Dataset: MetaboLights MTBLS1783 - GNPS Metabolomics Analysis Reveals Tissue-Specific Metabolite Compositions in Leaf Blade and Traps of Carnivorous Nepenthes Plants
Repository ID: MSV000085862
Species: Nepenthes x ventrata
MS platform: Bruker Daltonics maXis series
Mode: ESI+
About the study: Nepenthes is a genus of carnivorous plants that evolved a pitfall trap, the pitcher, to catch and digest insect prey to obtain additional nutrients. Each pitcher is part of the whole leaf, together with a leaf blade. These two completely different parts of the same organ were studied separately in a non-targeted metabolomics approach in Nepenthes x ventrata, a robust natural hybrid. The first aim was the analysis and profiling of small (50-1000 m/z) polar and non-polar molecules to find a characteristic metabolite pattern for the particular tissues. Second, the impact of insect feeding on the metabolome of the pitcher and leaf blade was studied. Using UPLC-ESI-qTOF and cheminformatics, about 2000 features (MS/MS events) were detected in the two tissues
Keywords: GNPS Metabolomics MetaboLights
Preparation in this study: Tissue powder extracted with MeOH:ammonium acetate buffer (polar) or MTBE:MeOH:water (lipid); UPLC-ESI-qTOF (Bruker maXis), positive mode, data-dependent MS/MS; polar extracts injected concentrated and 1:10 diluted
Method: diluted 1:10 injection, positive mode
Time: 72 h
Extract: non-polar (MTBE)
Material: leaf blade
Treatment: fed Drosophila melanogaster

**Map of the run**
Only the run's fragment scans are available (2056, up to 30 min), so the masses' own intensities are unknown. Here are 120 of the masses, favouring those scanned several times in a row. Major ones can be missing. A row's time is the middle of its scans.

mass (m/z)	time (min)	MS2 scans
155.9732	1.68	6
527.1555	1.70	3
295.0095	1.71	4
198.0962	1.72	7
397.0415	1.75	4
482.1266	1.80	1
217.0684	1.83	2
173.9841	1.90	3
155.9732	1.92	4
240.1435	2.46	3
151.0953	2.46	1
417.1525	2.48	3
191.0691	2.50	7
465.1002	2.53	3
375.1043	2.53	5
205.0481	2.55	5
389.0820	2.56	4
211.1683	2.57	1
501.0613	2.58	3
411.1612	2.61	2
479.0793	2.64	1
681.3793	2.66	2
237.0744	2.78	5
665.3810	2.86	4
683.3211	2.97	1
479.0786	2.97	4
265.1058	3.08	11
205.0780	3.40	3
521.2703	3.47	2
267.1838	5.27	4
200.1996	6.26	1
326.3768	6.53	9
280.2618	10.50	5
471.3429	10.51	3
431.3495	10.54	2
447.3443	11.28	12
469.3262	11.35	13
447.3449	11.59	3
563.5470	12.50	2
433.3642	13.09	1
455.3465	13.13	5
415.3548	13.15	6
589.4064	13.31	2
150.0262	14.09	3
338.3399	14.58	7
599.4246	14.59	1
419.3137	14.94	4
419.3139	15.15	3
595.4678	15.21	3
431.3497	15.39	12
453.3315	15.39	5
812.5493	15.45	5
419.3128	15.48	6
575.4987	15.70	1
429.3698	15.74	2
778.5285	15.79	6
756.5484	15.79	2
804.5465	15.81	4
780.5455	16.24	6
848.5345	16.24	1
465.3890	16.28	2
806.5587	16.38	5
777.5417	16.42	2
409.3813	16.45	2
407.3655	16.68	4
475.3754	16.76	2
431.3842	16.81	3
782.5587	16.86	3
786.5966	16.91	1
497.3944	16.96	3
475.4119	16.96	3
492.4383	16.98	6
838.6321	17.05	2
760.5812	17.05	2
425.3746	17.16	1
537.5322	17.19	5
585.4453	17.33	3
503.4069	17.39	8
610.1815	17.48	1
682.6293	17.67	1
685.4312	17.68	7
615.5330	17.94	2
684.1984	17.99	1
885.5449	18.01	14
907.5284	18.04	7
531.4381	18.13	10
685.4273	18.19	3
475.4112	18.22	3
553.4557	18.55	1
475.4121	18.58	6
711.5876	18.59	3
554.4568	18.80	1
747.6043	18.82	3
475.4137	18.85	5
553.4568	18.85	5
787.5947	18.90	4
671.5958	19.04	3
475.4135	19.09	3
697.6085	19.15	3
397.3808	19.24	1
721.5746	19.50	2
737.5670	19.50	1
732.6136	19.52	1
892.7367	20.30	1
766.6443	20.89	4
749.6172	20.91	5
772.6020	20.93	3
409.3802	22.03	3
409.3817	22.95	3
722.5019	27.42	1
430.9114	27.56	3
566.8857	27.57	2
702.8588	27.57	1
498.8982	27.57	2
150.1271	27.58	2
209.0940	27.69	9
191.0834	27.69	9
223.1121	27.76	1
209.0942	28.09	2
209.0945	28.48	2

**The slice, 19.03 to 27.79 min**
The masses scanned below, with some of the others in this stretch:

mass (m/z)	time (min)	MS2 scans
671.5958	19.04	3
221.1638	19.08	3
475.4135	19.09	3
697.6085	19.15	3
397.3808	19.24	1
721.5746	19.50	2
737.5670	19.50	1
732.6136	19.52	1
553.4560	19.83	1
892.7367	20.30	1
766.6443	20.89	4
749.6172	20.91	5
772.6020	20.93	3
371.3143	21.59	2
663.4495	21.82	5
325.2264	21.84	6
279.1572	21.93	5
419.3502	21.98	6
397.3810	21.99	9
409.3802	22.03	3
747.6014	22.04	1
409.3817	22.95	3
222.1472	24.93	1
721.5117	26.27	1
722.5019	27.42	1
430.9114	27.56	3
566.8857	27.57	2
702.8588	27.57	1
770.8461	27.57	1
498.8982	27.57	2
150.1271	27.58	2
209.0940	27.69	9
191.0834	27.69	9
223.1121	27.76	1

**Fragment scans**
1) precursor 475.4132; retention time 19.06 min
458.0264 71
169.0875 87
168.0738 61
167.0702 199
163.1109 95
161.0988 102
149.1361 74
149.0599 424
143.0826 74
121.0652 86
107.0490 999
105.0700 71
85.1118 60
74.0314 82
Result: Likely formula C31H54O3 ([M+H]+, ion C31H55O3+). This scan alone may not settle the call.
Structure candidates for C31H54O3 [M+H]+, most likely first:
octadecyl 3-(3-tert-butyl-4-hydroxyphenyl)propanoate, CCCCCCCCCCCCCCCCCCOC(=O)CCc1ccc(O)c(C(C)(C)C)c1, p=44%
octadecyl 3-(3-butyl-4-hydroxyphenyl)propanoate, CCCCCCCCCCCCCCCCCCOC(=O)CCc1ccc(O)c(CCCC)c1, p=4%
octadecyl 3-(2-tert-butyl-4-hydroxyphenyl)propanoate, CCCCCCCCCCCCCCCCCCOC(=O)CCc1ccc(O)cc1C(C)(C)C, p=3%
other, p=49%
Assigned peaks:
167.0702: C9H11O3+
163.1109: C11H15O+
149.0599: C9H9O2+
121.0652: C8H9O+
107.0490: C7H7O+
105.0700: C8H9+

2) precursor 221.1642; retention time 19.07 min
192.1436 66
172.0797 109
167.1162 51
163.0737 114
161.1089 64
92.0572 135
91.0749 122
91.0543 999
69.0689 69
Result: Ion formula C13H21N2O+; adduct and structure open. This scan alone may not settle the call.
Assigned peaks:
167.1162: C9H15N2O+ (loss of C4H6)
91.0543: C7H7+ (loss of C6H14N2O)
69.0689: C5H9+ (loss of C8H12N2O)

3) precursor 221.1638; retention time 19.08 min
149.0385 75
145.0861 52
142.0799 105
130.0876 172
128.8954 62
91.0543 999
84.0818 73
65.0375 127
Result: Likely formula C13H20N2O ([M+H]+, ion C13H21N2O+).
Assigned peaks:
91.0543: C7H7+ (loss of C6H14N2O)
84.0818: C5H10N+ (loss of C8H11NO)
65.0375: C5H5+ (loss of C8H16N2O)

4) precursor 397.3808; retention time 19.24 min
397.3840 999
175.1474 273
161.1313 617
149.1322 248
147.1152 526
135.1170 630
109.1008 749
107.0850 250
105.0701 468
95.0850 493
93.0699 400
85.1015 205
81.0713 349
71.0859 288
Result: Ion formula C29H49+; adduct and structure open.
Structure candidates for C29H52O2 [M+H-2H2O]+, most likely first:
CCC(CCC(C)C1CCC2C3CCC4CC(O)CCC4(C)C3CC(O)C12C)C(C)C, p=6%
Stigmastane-3,6-diol, CCC(CCC(C)C1CCC2C3CC(O)C4CC(O)CCC4(C)C3CCC12C)C(C)C, p=5%
other, p=89%
Assigned peaks:
397.3840: C29H49+ (precursor)
175.1474: C13H19+
161.1313: C12H17+
149.1322: C11H17+
147.1152: C11H15+
135.1170: C10H15+
109.1008: C8H13+
107.0850: C8H11+
105.0701: C8H9+
95.0850: C7H11+
93.0699: C7H9+
85.1015: C6H13+
71.0859: C5H11+

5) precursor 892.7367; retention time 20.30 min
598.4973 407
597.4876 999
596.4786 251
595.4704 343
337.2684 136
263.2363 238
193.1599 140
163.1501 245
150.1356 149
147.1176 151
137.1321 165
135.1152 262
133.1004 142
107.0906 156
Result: Lipid: TG 54:8 (C57H94O6, [M+NH4]+).
Assigned peaks:
598.4973: C39H66O4+•
597.4876: C39H65O4+
596.4786: C39H64O4+•
595.4704: C39H63O4+
263.2363: C18H31O+
147.1176: C11H15+
137.1321: C10H17+
135.1152: C10H15+
133.1004: C10H13+

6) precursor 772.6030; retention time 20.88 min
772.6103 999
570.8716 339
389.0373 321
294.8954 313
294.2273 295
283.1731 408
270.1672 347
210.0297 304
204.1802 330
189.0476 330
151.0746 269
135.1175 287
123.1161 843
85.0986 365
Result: Small ions: 135.1175 C10H15+, 123.1161 C9H15+.

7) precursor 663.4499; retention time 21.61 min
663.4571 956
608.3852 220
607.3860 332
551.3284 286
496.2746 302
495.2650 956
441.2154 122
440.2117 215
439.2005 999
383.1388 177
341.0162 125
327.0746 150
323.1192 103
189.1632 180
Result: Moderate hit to Tris(2,4-di-tert-butylphenyl)phosphate, CC(C)(C)c1ccc(OP(=O)(Oc2ccc(C(C)(C)C)cc2C(C)(C)C)Oc2ccc(C(C)(C)C)cc2C(C)(C)C)c(C(C)(C)C)c1; C42H63O4P as [M+H]+. The formula is firmer than the structure.
Assigned peaks:
663.4571: C42H64O4P+ (precursor)
551.3284: C34H48O4P+ (loss of C8H16)
496.2746: C30H41O4P+•
495.2650: C30H40O4P+ (loss of C12H24)
441.2154: C26H34O4P+
440.2117: C26H33O4P+•
439.2005: C26H32O4P+
383.1388: C22H24O4P+
327.0746: C18H16O4P+

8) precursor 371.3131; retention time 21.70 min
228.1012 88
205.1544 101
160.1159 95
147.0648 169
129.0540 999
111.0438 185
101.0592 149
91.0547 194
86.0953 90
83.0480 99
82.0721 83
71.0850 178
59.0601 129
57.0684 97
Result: Ion formula C22H43O4+; adduct and structure open.
Assigned peaks:
147.0648: C6H11O4+
129.0540: C6H9O3+
111.0438: C6H7O2+
101.0592: C5H9O2+
91.0547: C7H7+
83.0480: C5H7O+
71.0850: C5H11+

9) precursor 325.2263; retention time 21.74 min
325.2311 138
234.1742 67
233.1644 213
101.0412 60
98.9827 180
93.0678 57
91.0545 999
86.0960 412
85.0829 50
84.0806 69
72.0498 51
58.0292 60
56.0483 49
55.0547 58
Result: Level 3: C21H29N2O | [M]+ | Denatonium or isomer | c1(NC(=O)C[N+](CC)(CC)Cc2ccccc2)c(C)cccc1C.
Assigned peaks:
233.1644: C14H21N2O+ (loss of C7H8)
91.0545: C7H7+
86.0960: C5H12N+
84.0806: C5H10N+
56.0483: C3H6N+

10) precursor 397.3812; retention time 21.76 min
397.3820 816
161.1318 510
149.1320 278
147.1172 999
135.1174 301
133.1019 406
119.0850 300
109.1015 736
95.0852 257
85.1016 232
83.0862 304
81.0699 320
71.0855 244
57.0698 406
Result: Ion formula C29H49+; adduct and structure open.
Structure candidates for C29H52O2 [M+H-2H2O]+, most likely first:
CCC(CCC(C)C1CCC2C3CCC4CC(O)CCC4(C)C3CC(O)C12C)C(C)C, p=6%
Stigmastane-3,6-diol, CCC(CCC(C)C1CCC2C3CC(O)C4CC(O)CCC4(C)C3CCC12C)C(C)C, p=5%
other, p=89%
Assigned peaks:
397.3820: C29H49+ (precursor)
161.1318: C12H17+
149.1320: C11H17+
147.1172: C11H15+
135.1174: C10H15+
133.1019: C10H13+
119.0850: C9H11+
109.1015: C8H13+
95.0852: C7H11+
85.1016: C6H13+
83.0862: C6H11+
81.0699: C6H9+
71.0855: C5H11+
57.0698: C4H9+

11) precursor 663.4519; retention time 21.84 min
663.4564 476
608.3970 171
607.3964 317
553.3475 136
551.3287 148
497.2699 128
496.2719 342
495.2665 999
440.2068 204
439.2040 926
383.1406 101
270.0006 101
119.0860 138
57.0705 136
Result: C42H63O4P, [M+H]+: Tris(2,4-di-tert-butylphenyl)phosphate or an isomer (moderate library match). CC(C)(C)c1ccc(OP(=O)(Oc2ccc(C(C)(C)C)cc2C(C)(C)C)Oc2ccc(C(C)(C)C)cc2C(C)(C)C)c(C(C)(C)C)c1.
Assigned peaks:
663.4564: C42H64O4P+ (precursor)
608.3970: C38H57O4P+•
551.3287: C34H48O4P+ (loss of C8H16)
495.2665: C30H40O4P+ (loss of C12H24)
439.2040: C26H32O4P+
383.1406: C22H24O4P+

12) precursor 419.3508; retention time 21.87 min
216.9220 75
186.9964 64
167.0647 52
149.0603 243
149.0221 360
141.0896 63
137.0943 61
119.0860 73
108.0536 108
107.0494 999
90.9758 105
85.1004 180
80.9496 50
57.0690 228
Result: Likely formula C27H46O3 ([M+H]+, ion C27H47O3+).
Structure candidates for C27H46O3 [M+H]+, most likely first:
octadecyl 3-(4-hydroxyphenyl)propanoate, CCCCCCCCCCCCCCCCCCOC(=O)CCc1ccc(O)cc1, p=34%
3-(4-octadecoxyphenyl)propanoic acid, CCCCCCCCCCCCCCCCCCOc1ccc(CCC(=O)O)cc1, p=4%
other, p=62%
Assigned peaks:
149.0603: C9H9O2+
141.0896: C8H13O2+
119.0860: C9H11+
107.0494: C7H7O+
85.1004: C6H13+
57.0690: C4H9+

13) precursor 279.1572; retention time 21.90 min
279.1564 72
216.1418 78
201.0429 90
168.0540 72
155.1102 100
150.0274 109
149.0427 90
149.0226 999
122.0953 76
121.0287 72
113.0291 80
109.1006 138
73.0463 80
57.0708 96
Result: Likely formula C16H22O4 ([M+H]+, ion C16H23O4+).
Structure candidates for C16H22O4 [M+H]+, most likely first:
Dibutyl phthalate, CCCCOC(=O)c1ccccc1C(=O)OCCCC, p=26%
Diisobutyl phthalate, CC(C)COC(=O)c1ccccc1C(=O)OCC(C)C, p=11%
Octyl hydrogen phthalate, CCCCCCCCOC(=O)c1ccccc1C(=O)O, p=9%
Butyl isobutyl phthalate, CCCCOC(=O)c1ccccc1C(=O)OCC(C)C, p=5%
2-(2-methylheptoxycarbonyl)benzoic acid, CCCCCC(C)COC(=O)c1ccccc1C(=O)O, p=3%
other, p=46%
Assigned peaks:
279.1564: C16H23O4+ (precursor)
149.0226: C8H5O3+ (loss of C8H18O)
121.0287: C7H5O2+ (loss of C9H18O2)
109.1006: C8H13+ (loss of C8H10O4)
57.0708: C4H9+

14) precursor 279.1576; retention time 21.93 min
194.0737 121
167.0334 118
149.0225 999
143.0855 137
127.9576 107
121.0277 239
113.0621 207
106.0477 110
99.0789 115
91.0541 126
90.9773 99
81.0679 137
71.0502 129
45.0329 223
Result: Likely formula C16H22O4 ([M+H]+, ion C16H23O4+).
Assigned peaks:
167.0334: C8H7O4+ (loss of C8H16)
149.0225: C8H5O3+ (loss of C8H18O)
143.0855: C11H11+ (loss of C5H12O4)
121.0277: C7H5O2+ (loss of C9H18O2)
99.0789: C6H11O+ (loss of C10H12O3)
91.0541: C7H7+ (loss of C9H16O4)
45.0329: C2H5O+

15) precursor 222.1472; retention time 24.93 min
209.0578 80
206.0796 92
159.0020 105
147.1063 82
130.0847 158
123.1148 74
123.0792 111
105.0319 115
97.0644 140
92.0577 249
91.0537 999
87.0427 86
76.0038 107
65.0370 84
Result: Best ion formula, uncertain: C13H20NO2+.
Assigned peaks:
130.0847: C6H12NO2+ (loss of C7H8)
123.0792: C8H11O+ (loss of C5H9NO)
105.0319: C7H5O+ (loss of C6H15NO)
97.0644: C6H9O+ (loss of C7H11NO)
91.0537: C7H7+ (loss of C6H13NO2)
87.0427: C4H7O2+ (loss of C9H13N)

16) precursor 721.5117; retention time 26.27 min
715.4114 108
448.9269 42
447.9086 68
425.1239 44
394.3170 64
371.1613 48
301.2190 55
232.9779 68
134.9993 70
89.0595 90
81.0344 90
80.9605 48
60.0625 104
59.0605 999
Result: Small ions: 89.0595 C4H9O2+, 81.0344 C5H5O+, 59.0605 C2H7N2+.

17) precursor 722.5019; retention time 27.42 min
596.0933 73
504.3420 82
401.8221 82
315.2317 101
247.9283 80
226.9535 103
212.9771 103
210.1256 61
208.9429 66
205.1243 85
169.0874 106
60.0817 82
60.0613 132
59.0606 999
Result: Small ions: 60.0817 C3H10N+, 59.0606 C2H7N2+.

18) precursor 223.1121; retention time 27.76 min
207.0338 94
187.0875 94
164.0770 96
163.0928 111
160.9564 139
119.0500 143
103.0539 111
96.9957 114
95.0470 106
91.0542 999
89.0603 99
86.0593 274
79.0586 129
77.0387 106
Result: Small ions: 103.0539 C8H7+, 91.0542 C7H7+, 89.0603 C4H9O2+, 86.0593 C4H8NO+, 77.0387 C6H5+. Possible markers: 91.0542 (benzyl or tropylium).

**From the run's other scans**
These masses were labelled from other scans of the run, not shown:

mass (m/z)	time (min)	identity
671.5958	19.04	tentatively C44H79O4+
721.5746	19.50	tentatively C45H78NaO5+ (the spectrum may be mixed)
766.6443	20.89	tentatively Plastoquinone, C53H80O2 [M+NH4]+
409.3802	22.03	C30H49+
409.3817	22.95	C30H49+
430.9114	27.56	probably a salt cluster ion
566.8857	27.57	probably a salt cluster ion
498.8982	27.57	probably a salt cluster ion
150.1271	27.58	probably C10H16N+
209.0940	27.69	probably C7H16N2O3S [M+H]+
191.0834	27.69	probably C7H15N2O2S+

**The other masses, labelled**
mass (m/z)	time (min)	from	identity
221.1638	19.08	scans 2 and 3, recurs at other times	probably C13H20N2O [M+H]+ (perhaps background, or a peak's tail)
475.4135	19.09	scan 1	probably C31H54O3 [M+H]+
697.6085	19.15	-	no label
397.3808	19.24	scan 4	C29H49+
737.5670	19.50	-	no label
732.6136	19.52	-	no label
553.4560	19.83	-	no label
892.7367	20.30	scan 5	TG 54:8, C57H94O6 [M+NH4]+
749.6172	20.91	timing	probably [M+H]+ of the molecule that gives 766.6443 (tentatively Plastoquinone)
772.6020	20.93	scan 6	no label
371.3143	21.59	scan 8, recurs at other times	C22H43O4+ (perhaps background, or a peak's tail)
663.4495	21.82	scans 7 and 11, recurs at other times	tentatively Tris(2,4-di-tert-butylphenyl)phosphate or an isomer, C42H63O4P [M+H]+, usually a lab contaminant (perhaps background, or a peak's tail)
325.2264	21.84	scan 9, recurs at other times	tentatively Denatonium or an isomer, C21H29N2O [M]+, usually a lab contaminant (perhaps background, or a peak's tail)
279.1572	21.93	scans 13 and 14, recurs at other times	probably C16H22O4 [M+H]+ (perhaps background, or a peak's tail)
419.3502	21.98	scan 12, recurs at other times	probably C27H46O3 [M+H]+ (perhaps background, or a peak's tail)
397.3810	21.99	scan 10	C29H49+
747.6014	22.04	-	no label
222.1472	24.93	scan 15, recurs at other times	tentatively C13H20NO2+ (perhaps background, or a peak's tail)
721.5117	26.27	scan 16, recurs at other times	no label (perhaps background, or a peak's tail)
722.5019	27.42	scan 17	no label
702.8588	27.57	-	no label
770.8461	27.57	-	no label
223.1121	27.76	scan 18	no label

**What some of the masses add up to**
- At 20.89 min, 2 masses probably come from one molecule, tentatively Plastoquinone (C53H80O2): 766.6443 [M+NH4]+ and 749.6172 [M+H]+.